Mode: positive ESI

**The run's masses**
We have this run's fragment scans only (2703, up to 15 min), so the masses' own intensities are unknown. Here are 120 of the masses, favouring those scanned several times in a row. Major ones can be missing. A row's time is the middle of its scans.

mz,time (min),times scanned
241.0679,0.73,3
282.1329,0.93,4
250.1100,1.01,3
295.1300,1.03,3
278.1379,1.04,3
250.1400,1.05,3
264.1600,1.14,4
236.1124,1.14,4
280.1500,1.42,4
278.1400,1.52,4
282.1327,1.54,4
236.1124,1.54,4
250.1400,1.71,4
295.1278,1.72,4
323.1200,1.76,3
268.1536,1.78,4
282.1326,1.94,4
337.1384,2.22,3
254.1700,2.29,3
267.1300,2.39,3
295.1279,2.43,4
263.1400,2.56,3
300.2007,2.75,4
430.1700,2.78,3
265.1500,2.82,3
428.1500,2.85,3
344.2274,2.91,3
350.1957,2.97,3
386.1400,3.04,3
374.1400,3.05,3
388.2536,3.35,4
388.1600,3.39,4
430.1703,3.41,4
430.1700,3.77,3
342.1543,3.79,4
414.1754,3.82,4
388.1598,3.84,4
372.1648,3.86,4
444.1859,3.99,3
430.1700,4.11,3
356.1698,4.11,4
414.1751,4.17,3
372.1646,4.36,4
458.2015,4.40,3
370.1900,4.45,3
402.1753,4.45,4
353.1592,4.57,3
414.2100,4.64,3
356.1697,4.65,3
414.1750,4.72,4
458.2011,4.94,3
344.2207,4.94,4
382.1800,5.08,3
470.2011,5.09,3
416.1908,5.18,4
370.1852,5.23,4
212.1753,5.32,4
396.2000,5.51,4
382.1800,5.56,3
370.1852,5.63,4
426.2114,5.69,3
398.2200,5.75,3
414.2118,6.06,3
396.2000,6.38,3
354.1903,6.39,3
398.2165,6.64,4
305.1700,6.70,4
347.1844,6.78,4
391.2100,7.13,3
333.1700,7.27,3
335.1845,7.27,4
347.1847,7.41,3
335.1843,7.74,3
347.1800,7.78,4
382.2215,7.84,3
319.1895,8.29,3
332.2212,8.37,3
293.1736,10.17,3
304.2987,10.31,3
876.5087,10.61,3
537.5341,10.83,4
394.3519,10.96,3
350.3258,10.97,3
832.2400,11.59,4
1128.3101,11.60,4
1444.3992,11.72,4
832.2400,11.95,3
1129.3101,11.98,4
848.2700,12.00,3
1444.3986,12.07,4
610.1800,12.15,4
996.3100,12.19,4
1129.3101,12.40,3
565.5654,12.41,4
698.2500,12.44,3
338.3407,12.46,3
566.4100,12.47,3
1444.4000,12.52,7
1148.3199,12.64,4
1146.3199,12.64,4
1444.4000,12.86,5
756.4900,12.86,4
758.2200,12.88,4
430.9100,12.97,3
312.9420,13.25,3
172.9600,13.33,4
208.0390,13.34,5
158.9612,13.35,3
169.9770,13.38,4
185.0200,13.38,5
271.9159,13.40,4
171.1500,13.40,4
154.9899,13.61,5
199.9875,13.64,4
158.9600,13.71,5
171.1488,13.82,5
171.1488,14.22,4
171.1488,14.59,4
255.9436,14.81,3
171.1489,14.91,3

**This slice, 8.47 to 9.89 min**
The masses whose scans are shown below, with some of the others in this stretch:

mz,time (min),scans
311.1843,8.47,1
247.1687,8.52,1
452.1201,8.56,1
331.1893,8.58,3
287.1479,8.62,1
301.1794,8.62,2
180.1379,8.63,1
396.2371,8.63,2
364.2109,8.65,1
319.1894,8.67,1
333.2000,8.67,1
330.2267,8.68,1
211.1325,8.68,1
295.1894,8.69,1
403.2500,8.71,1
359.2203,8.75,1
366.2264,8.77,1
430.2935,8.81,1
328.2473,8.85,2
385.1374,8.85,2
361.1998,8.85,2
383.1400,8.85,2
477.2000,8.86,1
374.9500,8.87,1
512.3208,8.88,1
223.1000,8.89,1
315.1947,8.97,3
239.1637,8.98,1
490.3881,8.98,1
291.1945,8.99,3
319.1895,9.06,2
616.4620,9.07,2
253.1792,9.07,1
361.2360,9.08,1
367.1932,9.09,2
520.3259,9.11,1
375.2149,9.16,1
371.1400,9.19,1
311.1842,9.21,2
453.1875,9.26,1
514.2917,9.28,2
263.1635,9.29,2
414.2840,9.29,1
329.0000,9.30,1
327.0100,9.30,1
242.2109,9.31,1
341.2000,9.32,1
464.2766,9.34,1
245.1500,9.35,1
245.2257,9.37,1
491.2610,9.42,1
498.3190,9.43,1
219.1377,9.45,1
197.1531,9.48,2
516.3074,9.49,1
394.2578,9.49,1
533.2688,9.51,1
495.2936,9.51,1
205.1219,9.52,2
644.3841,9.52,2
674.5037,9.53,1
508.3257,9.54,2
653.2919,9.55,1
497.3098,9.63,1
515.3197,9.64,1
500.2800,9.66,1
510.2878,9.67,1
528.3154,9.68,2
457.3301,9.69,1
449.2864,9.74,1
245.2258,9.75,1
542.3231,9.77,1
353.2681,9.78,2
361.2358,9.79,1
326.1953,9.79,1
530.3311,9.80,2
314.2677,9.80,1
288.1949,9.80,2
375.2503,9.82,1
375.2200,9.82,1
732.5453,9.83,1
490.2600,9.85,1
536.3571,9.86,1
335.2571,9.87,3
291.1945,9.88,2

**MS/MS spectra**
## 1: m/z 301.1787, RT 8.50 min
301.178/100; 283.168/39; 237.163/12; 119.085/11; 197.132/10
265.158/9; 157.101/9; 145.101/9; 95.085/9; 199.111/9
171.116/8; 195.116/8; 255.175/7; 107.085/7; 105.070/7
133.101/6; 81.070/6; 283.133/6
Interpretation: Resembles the [M+H-H2O]+ spectrum of Corticosterone (CC12CCC(=O)C=C1CCC1C2C(O)CC2(C)C(C(=O)CO)CCC12, m/z 329.2111); the precursor differs by -C2H4. (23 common, 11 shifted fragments) That gives C19H25O3+. The scaffold is a hypothesis.
Annotated peaks:
81.070 C6H9+
95.085 C7H11+
105.070 C8H9+ (loss of C11H16O3)
107.085 C8H11+ (loss of C11H14O3)
119.085 C9H11+ (loss of C10H14O3)
157.101 C12H13+ (loss of C7H12O3)
171.116 C13H15+ (loss of C6H10O3)
195.116 C15H15+ (loss of C4H10O3)
197.132 C15H17+ (loss of C4H8O3)
199.111 C14H15O+ (loss of C5H10O2)
265.158 C19H21O+ (loss of 2 H2O)
283.168 C19H23O2+ (loss of H2O)
301.178 precursor

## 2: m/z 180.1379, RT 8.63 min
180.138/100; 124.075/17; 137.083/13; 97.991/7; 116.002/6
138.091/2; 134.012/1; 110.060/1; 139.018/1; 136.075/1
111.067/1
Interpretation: The ion is C11H18NO+. Estimated probability 1.00.
Annotated peaks:
110.060 C6H8NO+ (loss of C5H10)
124.075 C7H10NO+ (loss of C4H8)
137.083 C8H11NO+•
138.091 C8H12NO+ (loss of C3H6)
180.138 precursor

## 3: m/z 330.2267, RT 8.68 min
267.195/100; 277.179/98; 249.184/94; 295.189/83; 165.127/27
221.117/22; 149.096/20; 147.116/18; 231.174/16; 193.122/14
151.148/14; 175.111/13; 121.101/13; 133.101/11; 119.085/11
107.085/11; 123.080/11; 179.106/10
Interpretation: The ion is C17H32NO5+. Estimated probability 1.00.
Annotated peaks:
107.085 C8H11+
119.085 C9H11+
123.080 C8H11O+
147.116 C11H15+
149.096 C10H13O+
151.148 C11H19+ (loss of C6H13NO5)
165.127 C11H17O+ (loss of C6H15NO4)
175.111 C12H15O+
179.106 C11H15O2+
231.174 C16H23O+
249.184 C16H25O2+
267.195 C16H27O3+ (loss of CH5NO2)
277.179 C17H25O3+ (loss of 2 H2O + NH3)
295.189 C17H27O4+ (loss of H2O + NH3)

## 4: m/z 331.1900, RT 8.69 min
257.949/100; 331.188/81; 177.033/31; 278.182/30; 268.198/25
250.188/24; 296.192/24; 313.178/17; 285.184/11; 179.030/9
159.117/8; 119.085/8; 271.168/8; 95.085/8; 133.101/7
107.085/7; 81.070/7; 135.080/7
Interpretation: The ion is C20H27O4+. Some main peaks are unassigned, so the spectrum may be mixed.

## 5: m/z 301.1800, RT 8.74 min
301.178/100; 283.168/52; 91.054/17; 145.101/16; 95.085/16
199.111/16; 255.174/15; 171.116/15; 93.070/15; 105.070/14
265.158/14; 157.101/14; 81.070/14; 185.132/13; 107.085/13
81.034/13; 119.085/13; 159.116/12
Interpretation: The ion is C19H25O3+. This scan alone may not settle the call. Estimated probability 0.96.
Annotated peaks:
81.034 C5H5O+
81.070 C6H9+
91.054 C7H7+
93.070 C7H9+
95.085 C7H11+
105.070 C8H9+ (loss of C11H16O3)
107.085 C8H11+ (loss of C11H14O3)
119.085 C9H11+ (loss of C10H14O3)
157.101 C12H13+ (loss of C7H12O3)
159.116 C12H15+ (loss of C7H10O3)
171.116 C13H15+ (loss of C6H10O3)
185.132 C14H17+ (loss of C5H8O3)
199.111 C14H15O+ (loss of C5H10O2)
255.174 C18H23O+ (loss of CH2O2)
265.158 C19H21O+ (loss of 2 H2O)
283.168 C19H23O2+ (loss of H2O)
301.178 precursor

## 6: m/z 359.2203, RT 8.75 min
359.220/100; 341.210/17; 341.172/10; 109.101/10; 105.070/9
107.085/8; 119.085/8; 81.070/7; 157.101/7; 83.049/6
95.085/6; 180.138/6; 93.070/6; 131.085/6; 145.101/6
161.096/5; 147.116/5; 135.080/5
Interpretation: The ion is C22H31O4+. Estimated probability 1.00.
Annotated peaks:
81.070 C6H9+
83.049 C5H7O+
93.070 C7H9+
95.085 C7H11+
105.070 C8H9+
107.085 C8H11+
109.101 C8H13+
119.085 C9H11+
131.085 C10H11+
135.080 C9H11O+
147.116 C11H15+
157.101 C12H13+
161.096 C11H13O+ (loss of C11H18O3)
341.210 C22H29O3+ (loss of H2O)
359.220 precursor
Structure candidates for C22H30O4 [M+H]+, most likely first:
Canrenoic acid, CC12CCC(=O)C=C1C=CC1C2CCC2(C)C1CCC2(O)CCC(=O)O 16%
not listed 84%

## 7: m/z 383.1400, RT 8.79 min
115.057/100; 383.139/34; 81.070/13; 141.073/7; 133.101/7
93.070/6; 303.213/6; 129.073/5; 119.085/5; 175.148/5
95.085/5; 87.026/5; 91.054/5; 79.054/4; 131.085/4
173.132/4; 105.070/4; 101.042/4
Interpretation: By mass alone: 119.085 C9H11+, 93.070 C7H9+, 81.070 C6H9+. Formula: undetermined. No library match.

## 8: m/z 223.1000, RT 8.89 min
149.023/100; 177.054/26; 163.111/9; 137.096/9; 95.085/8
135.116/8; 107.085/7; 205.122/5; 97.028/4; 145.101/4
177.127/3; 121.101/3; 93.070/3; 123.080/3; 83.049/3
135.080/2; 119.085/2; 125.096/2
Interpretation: By mass alone: 135.116 C10H15+, 107.085 C8H11+, 95.085 C7H11+. Formula: undetermined. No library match.

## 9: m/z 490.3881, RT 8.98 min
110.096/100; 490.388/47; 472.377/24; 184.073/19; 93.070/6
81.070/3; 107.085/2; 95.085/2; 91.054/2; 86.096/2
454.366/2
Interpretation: The ion is C30H52NO4+. Estimated probability 0.99.
Annotated peaks:
93.070 C7H9+
110.096 C7H12N+
472.377 C30H50NO3+ (loss of H2O)
490.388 precursor

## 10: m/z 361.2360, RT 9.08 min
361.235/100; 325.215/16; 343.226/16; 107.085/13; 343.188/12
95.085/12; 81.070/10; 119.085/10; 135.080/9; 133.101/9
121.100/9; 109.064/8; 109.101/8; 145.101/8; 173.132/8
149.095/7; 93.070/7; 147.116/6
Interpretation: The ion is C22H33O4+. Estimated probability 1.00.
Annotated peaks:
81.070 C6H9+
93.070 C7H9+
95.085 C7H11+
107.085 C8H11+
109.064 C7H9O+
109.101 C8H13+
119.085 C9H11+
135.080 C9H11O+
147.116 C11H15+
149.095 C10H13O+
173.132 C13H17+ (loss of C9H16O4)
325.215 C22H29O2+ (loss of 2 H2O)
343.226 C22H31O3+ (loss of H2O)
361.235 precursor

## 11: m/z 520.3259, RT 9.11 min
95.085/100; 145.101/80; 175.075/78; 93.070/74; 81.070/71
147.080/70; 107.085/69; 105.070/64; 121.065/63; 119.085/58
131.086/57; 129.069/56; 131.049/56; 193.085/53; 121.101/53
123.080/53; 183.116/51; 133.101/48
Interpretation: Ion C29H46NO7+, likely [M+NH4]+ of C29H42O7; structure open. Estimated probability 0.85.
Annotated peaks:
81.070 C6H9+
93.070 C7H9+
95.085 C7H11+
105.070 C8H9+
107.085 C8H11+
119.085 C9H11+
121.065 C8H9O+
123.080 C8H11O+
129.069 C10H9+
131.049 C9H7O+
131.086 C10H11+
147.080 C10H11O+
175.075 C11H11O2+
183.116 C14H15+
193.085 C11H13O3+

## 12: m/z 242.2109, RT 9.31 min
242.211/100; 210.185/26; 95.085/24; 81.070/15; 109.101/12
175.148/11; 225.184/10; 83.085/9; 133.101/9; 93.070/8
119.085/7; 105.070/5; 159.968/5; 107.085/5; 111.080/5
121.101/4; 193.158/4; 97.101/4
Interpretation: The ion is C14H28NO2+. Estimated probability 1.00.
Annotated peaks:
81.070 C6H9+ (loss of C8H19NO2)
83.085 C6H11+ (loss of C8H17NO2)
93.070 C7H9+
95.085 C7H11+ (loss of C7H17NO2)
97.101 C7H13+ (loss of C7H15NO2)
105.070 C8H9+
107.085 C8H11+
109.101 C8H13+ (loss of C6H15NO2)
111.080 C7H11O+ (loss of C7H17NO)
119.085 C9H11+
175.148 C13H19+
193.158 C13H21O+
210.185 C13H24NO+ (loss of CH4O)
225.184 C14H25O2+ (loss of NH3)
242.211 precursor

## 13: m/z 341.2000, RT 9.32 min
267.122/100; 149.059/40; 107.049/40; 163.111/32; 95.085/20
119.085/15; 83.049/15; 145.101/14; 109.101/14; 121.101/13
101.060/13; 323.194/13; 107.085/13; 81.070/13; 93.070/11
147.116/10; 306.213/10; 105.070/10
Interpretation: By mass alone: 163.111 C11H15O+, 147.116 C11H15+, 119.085 C9H11+, 109.101 C8H13+, 107.085 C8H11+, 107.049 C7H7O+, 105.070 C8H9+, 101.060 C5H9O2+, 95.085 C7H11+, 93.070 C7H9+, 83.049 C5H7O+, 81.070 C6H9+. Formula: undetermined. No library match.

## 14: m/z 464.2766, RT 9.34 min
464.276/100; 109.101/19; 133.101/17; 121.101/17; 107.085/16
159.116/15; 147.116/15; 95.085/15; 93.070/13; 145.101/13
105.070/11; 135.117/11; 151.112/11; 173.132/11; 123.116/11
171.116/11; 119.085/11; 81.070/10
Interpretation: Best ion formula, uncertain: C27H39NNaO4+. Another ion of the same compound would help confirm this. Estimated probability 0.87.
Annotated peaks:
81.070 C6H9+
93.070 C7H9+
95.085 C7H11+
105.070 C8H9+
107.085 C8H11+
109.101 C8H13+
119.085 C9H11+
123.116 C9H15+
135.117 C10H15+
147.116 C11H15+
151.112 C10H15O+
159.116 C12H15+
171.116 C13H15+
173.132 C13H17+
464.276 precursor

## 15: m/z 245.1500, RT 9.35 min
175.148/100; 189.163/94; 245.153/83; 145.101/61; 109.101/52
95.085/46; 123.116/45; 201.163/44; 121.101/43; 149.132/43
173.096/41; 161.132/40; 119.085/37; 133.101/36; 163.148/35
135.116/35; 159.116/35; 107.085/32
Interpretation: Formula only (level 4): C14H22O2, [M+Na]+.
Annotated peaks:
95.085 C7H11+ (loss of C7H11NaO2)
107.085 C8H11+ (loss of C6H11NaO2)
109.101 C8H13+ (loss of C6H9NaO2)
119.085 C9H11+ (loss of C5H11NaO2)
123.116 C9H15+ (loss of C5H7NaO2)
135.116 C10H15+ (loss of C4H7NaO2)
149.132 C11H17+ (loss of C3H5NaO2)
159.116 C12H15+
161.132 C12H17+ (loss of C2H5NaO2)
163.148 C12H19+ (loss of C2H3NaO2)
175.148 C13H19+ (loss of CH3NaO2)
245.153 precursor

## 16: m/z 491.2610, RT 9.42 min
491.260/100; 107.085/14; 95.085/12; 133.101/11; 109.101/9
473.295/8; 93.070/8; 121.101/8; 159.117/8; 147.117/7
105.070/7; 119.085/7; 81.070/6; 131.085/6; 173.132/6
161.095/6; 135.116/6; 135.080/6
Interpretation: Best ion formula, uncertain: C25H40NaO8+. Another ion of the same compound would help confirm this. Estimated probability 0.67.
Annotated peaks:
81.070 C6H9+
93.070 C7H9+
95.085 C7H11+
105.070 C8H9+
107.085 C8H11+
109.101 C8H13+
119.085 C9H11+
131.085 C10H11+
135.080 C9H11O+
135.116 C10H15+
147.117 C11H15+
159.117 C12H15+
161.095 C11H13O+
173.132 C13H17+
491.260 precursor

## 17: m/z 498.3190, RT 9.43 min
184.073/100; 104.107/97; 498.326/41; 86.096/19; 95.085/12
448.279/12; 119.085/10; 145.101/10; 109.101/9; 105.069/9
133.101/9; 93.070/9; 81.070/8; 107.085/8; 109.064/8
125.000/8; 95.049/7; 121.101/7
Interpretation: Ion C23H49NO8P+, likely [M+H]+ of C23H48NO8P; structure open. Estimated probability 0.97. Likely class: Glycerophospholipids.
Annotated peaks:
81.070 C6H9+
86.096 C5H12N+
93.070 C7H9+
95.049 C6H7O+
95.085 C7H11+
104.107 C5H14NO+
105.069 C8H9+
107.085 C8H11+
109.064 C7H9O+
109.101 C8H13+
119.085 C9H11+
125.000 C2H6O4P+
184.073 C5H15NO4P+

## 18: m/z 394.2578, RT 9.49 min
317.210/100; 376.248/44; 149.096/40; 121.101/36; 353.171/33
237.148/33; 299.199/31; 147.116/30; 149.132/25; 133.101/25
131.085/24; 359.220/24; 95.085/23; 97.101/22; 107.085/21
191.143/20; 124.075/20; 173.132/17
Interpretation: The ion is C22H36NO5+. Estimated probability 1.00.
Annotated peaks:
95.085 C7H11+
97.101 C7H13+
107.085 C8H11+
124.075 C7H10NO+
131.085 C10H11+
147.116 C11H15+
149.096 C10H13O+
149.132 C11H17+
173.132 C13H17+
191.143 C13H19O+
237.148 C14H21O3+ (loss of C8H15NO2)
299.199 C20H27O2+
317.210 C20H29O3+ (loss of C2H7NO2)
359.220 C22H31O4+ (loss of H2O + NH3)
376.248 C22H34NO4+ (loss of H2O)

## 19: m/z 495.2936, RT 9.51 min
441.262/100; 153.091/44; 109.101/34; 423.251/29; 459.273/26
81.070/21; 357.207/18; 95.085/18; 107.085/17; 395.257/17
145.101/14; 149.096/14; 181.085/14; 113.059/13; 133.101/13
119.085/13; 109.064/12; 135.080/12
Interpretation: The ion is C27H43O8+. Estimated probability 0.99.
Annotated peaks:
81.070 C6H9+
95.085 C7H11+
107.085 C8H11+
109.064 C7H9O+
109.101 C8H13+
113.059 C6H9O2+
119.085 C9H11+
135.080 C9H11O+
149.096 C10H13O+
153.091 C9H13O2+
181.085 C10H13O3+
395.257 C26H35O3+
423.251 C27H35O4+
441.262 C27H37O5+ (loss of 3 H2O)
459.273 C27H39O6+ (loss of 2 H2O)

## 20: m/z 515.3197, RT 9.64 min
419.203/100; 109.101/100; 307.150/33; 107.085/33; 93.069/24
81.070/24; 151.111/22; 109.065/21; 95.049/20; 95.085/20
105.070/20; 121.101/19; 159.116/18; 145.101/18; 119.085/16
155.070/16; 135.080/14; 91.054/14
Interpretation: Best ion formula, uncertain: C27H47O9+. Another ion of the same compound would help confirm this. Estimated probability 0.74.
Annotated peaks:
81.070 C6H9+
91.054 C7H7+
93.069 C7H9+
95.049 C6H7O+
95.085 C7H11+
105.070 C8H9+
107.085 C8H11+
109.065 C7H9O+
109.101 C8H13+
119.085 C9H11+
135.080 C9H11O+
151.111 C10H15O+
155.070 C8H11O3+
159.116 C12H15+

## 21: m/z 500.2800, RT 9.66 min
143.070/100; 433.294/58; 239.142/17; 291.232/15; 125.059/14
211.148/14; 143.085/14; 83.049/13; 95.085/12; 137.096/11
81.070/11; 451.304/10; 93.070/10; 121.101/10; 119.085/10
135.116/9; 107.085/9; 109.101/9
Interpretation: By mass alone: 143.085 C11H11+, 143.070 C7H11O3+, 137.096 C9H13O+, 135.116 C10H15+, 125.059 C7H9O2+, 119.085 C9H11+, 109.101 C8H13+, 107.085 C8H11+, 95.085 C7H11+, 93.070 C7H9+, 83.049 C5H7O+, 81.070 C6H9+. Formula: undetermined. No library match.

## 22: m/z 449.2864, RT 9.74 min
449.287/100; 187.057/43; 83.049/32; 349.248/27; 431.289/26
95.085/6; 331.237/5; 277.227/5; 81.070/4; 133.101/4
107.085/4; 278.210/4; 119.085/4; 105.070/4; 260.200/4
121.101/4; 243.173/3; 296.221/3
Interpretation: Best ion formula, uncertain: C24H42NaO6+. Another ion of the same compound would help confirm this. Estimated probability 0.73.
Annotated peaks:
81.070 C6H9+
83.049 C5H7O+
95.085 C7H11+
105.070 C8H9+
107.085 C8H11+
119.085 C9H11+
187.057 C6H12NaO5+
243.173 C17H23O+
449.287 precursor

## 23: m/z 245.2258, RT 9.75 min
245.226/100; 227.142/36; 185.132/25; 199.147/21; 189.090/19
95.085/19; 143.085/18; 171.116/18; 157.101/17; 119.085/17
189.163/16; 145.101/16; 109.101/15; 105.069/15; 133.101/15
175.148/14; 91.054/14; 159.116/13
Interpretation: Best ion formula, uncertain: C18H29+. Estimated probability 0.53.
Annotated peaks:
91.054 C7H7+ (loss of C11H22)
95.085 C7H11+ (loss of C11H18)
105.069 C8H9+ (loss of C10H20)
109.101 C8H13+ (loss of C10H16)
119.085 C9H11+ (loss of C9H18)
159.116 C12H15+ (loss of C6H14)
175.148 C13H19+ (loss of C5H10)
189.163 C14H21+ (loss of C4H8)
245.226 precursor

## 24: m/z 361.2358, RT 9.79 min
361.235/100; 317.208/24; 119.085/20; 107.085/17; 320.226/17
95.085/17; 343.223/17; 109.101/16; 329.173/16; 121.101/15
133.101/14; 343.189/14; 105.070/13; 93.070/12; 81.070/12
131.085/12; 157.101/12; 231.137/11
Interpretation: The ion is C22H33O4+. Estimated probability 0.99.
Annotated peaks:
81.070 C6H9+
93.070 C7H9+
95.085 C7H11+
105.070 C8H9+
107.085 C8H11+
109.101 C8H13+
119.085 C9H11+
131.085 C10H11+
157.101 C12H13+
231.137 C15H19O2+ (loss of C7H14O2)
361.235 precursor

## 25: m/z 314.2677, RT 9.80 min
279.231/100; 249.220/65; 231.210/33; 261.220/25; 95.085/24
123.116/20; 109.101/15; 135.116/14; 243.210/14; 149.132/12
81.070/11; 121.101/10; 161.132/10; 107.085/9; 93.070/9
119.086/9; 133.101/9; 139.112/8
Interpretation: Ion C18H36NO3+, likely [M+NH4]+ of C18H32O3; structure open. Estimated probability 0.93.
Annotated peaks:
81.070 C6H9+
93.070 C7H9+
95.085 C7H11+
107.085 C8H11+
109.101 C8H13+
119.086 C9H11+
123.116 C9H15+ (loss of C9H21NO3)
135.116 C10H15+
139.112 C9H15O+ (loss of C9H21NO2)
149.132 C11H17+
161.132 C12H17+
231.210 C17H27+
243.210 C18H27+
249.220 C17H29O+
261.220 C18H29O+ (loss of 2 H2O + NH3)
279.231 C18H31O2+ (loss of H2O + NH3)

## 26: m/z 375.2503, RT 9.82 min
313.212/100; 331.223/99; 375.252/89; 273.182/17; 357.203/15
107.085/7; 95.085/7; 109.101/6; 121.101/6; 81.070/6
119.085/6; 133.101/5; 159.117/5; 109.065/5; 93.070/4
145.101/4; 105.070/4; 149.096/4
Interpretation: Ion C21H36NaO4+, likely [M+Na]+ of C21H36O4; structure open. Another ion of the same compound would help confirm this. Estimated probability 0.80.
Annotated peaks:
81.070 C6H9+
93.070 C7H9+
95.085 C7H11+
105.070 C8H9+
107.085 C8H11+
109.065 C7H9O+
109.101 C8H13+
119.085 C9H11+
159.117 C12H15+
273.182 C16H26NaO2+ (loss of C5H10O2)
313.212 C19H30NaO2+ (loss of C2H6O2)
331.223 C19H32NaO3+ (loss of C2H4O)
375.252 precursor

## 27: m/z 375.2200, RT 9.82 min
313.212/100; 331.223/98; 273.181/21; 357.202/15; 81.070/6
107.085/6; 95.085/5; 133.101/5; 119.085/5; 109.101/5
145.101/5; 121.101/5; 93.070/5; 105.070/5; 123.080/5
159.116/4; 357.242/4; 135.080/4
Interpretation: By mass alone: 119.085 C9H11+, 109.101 C8H13+, 107.085 C8H11+, 95.085 C7H11+, 81.070 C6H9+. Formula: undetermined. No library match.

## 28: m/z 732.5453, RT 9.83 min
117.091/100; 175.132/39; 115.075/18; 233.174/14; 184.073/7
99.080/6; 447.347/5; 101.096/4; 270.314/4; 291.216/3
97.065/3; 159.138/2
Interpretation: [M+NH4]+ of C36H74O13, probably PPG (12), CC(O)COC(C)COC(C)COC(C)COC(C)COC(C)COC(C)COC(C)COC(C)COC(C)COC(C)COC(C)CO. Estimated probability 0.89. Likely class: Organooxygen compounds.
Annotated peaks:
99.080 C6H11O+
101.096 C6H13O+
115.075 C6H11O2+
117.091 C6H13O2+
175.132 C9H19O3+
233.174 C12H25O4+
Structure candidates for C36H74O13 [M+NH4]+, most likely first:
PPG (12), CC(O)COC(C)COC(C)COC(C)COC(C)COC(C)COC(C)COC(C)COC(C)COC(C)COC(C)COC(C)CO 89%
not listed 11%

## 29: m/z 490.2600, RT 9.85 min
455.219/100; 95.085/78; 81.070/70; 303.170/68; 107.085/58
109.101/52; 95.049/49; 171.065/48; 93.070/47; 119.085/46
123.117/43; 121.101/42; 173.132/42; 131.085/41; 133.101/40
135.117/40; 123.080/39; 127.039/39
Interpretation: By mass alone: 173.132 C13H17+, 135.117 C10H15+, 131.085 C10H11+, 127.039 C6H7O3+, 123.117 C9H15+, 123.080 C8H11O+, 119.085 C9H11+, 109.101 C8H13+, 107.085 C8H11+, 95.085 C7H11+, 95.049 C6H7O+, 93.070 C7H9+, 81.070 C6H9+. Formula: undetermined. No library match.

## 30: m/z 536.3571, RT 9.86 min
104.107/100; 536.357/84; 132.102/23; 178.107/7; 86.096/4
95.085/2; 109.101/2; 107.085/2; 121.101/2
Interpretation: The ion is C30H50NO7+. This scan alone may not settle the call. Estimated probability 0.97.
Annotated peaks:
86.096 C5H12N+
104.107 C5H14NO+
132.102 C6H14NO2+
178.107 C7H16NO4+
536.357 precursor

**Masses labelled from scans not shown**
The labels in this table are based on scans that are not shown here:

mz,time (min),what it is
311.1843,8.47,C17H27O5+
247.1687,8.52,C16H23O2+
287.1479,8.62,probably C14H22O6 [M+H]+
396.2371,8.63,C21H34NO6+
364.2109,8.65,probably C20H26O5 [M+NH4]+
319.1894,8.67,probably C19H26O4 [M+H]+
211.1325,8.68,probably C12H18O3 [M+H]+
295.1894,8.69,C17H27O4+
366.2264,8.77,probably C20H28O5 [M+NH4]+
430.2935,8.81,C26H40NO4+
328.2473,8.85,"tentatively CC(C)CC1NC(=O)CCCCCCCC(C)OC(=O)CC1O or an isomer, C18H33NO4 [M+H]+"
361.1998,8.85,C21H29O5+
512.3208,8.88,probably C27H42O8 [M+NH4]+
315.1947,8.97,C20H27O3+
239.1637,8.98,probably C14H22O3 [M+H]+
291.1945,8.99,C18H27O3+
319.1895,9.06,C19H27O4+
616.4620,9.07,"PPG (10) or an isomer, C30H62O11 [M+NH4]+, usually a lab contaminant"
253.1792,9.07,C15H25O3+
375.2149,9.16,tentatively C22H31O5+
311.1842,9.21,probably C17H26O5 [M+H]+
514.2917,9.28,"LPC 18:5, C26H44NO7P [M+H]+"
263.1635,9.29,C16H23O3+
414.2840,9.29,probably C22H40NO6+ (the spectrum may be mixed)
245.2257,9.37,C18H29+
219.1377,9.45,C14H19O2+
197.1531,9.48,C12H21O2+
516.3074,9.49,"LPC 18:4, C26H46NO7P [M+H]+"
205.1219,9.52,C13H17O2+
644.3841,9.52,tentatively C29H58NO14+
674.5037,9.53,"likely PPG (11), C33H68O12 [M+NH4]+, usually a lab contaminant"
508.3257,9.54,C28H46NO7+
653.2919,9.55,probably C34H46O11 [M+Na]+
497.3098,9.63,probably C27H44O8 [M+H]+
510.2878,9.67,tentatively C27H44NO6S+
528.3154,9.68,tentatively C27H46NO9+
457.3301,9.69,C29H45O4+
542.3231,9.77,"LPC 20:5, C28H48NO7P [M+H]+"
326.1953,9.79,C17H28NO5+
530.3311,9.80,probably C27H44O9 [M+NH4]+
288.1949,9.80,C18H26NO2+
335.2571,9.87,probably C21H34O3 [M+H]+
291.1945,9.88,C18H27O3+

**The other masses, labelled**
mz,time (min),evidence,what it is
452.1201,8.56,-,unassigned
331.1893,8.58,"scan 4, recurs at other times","probably C20H27O4+ (the spectrum may be mixed) (perhaps background, or a peak's tail)"
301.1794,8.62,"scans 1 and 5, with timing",probably [M+H-H2O]+ of the molecule that gives 319.1894 (C19H26O4)
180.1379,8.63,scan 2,C11H18NO+
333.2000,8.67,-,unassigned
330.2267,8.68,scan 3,C17H32NO5+
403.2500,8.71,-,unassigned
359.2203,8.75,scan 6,C22H31O4+
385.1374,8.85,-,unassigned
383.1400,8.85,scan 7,unassigned
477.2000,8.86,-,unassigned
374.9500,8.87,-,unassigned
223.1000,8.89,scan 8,unassigned
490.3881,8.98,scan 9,C30H52NO4+
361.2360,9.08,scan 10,C22H33O4+
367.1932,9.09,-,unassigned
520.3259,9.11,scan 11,probably C29H42O7 [M+NH4]+
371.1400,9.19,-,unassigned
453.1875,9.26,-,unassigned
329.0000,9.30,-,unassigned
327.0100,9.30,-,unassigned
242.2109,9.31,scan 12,C14H28NO2+
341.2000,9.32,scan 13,unassigned
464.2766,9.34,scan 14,tentatively C27H39NNaO4+
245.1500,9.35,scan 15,probably C14H22O2 [M+Na]+
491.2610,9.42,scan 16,tentatively C25H40NaO8+
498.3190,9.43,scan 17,probably C23H48NO8P [M+H]+
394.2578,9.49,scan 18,C22H36NO5+
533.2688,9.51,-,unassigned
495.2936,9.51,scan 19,C27H43O8+
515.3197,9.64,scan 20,tentatively C27H47O9+
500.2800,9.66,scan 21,unassigned
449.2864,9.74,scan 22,tentatively C24H42NaO6+
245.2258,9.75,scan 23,tentatively C18H29+
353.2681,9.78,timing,probably [M+H]+ of the molecule that gives 375.2503 (C21H36O4)
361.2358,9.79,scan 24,C22H33O4+
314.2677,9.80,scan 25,probably C18H32O3 [M+NH4]+
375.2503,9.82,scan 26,probably C21H36O4 [M+Na]+
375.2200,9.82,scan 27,unassigned
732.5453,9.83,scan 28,"likely PPG (12), C36H74O13 [M+NH4]+, usually a lab contaminant"
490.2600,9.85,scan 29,unassigned
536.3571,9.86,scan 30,probably C30H50NO7+

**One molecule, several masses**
- At 8.67 min, 2 masses probably come from one molecule, C19H26O4: 319.1894 [M+H]+ and 301.1794 [M+H-H2O]+.
- At 9.82 min, 2 masses probably come from one molecule, C21H36O4: 375.2503 [M+Na]+ and 353.2681 [M+H]+.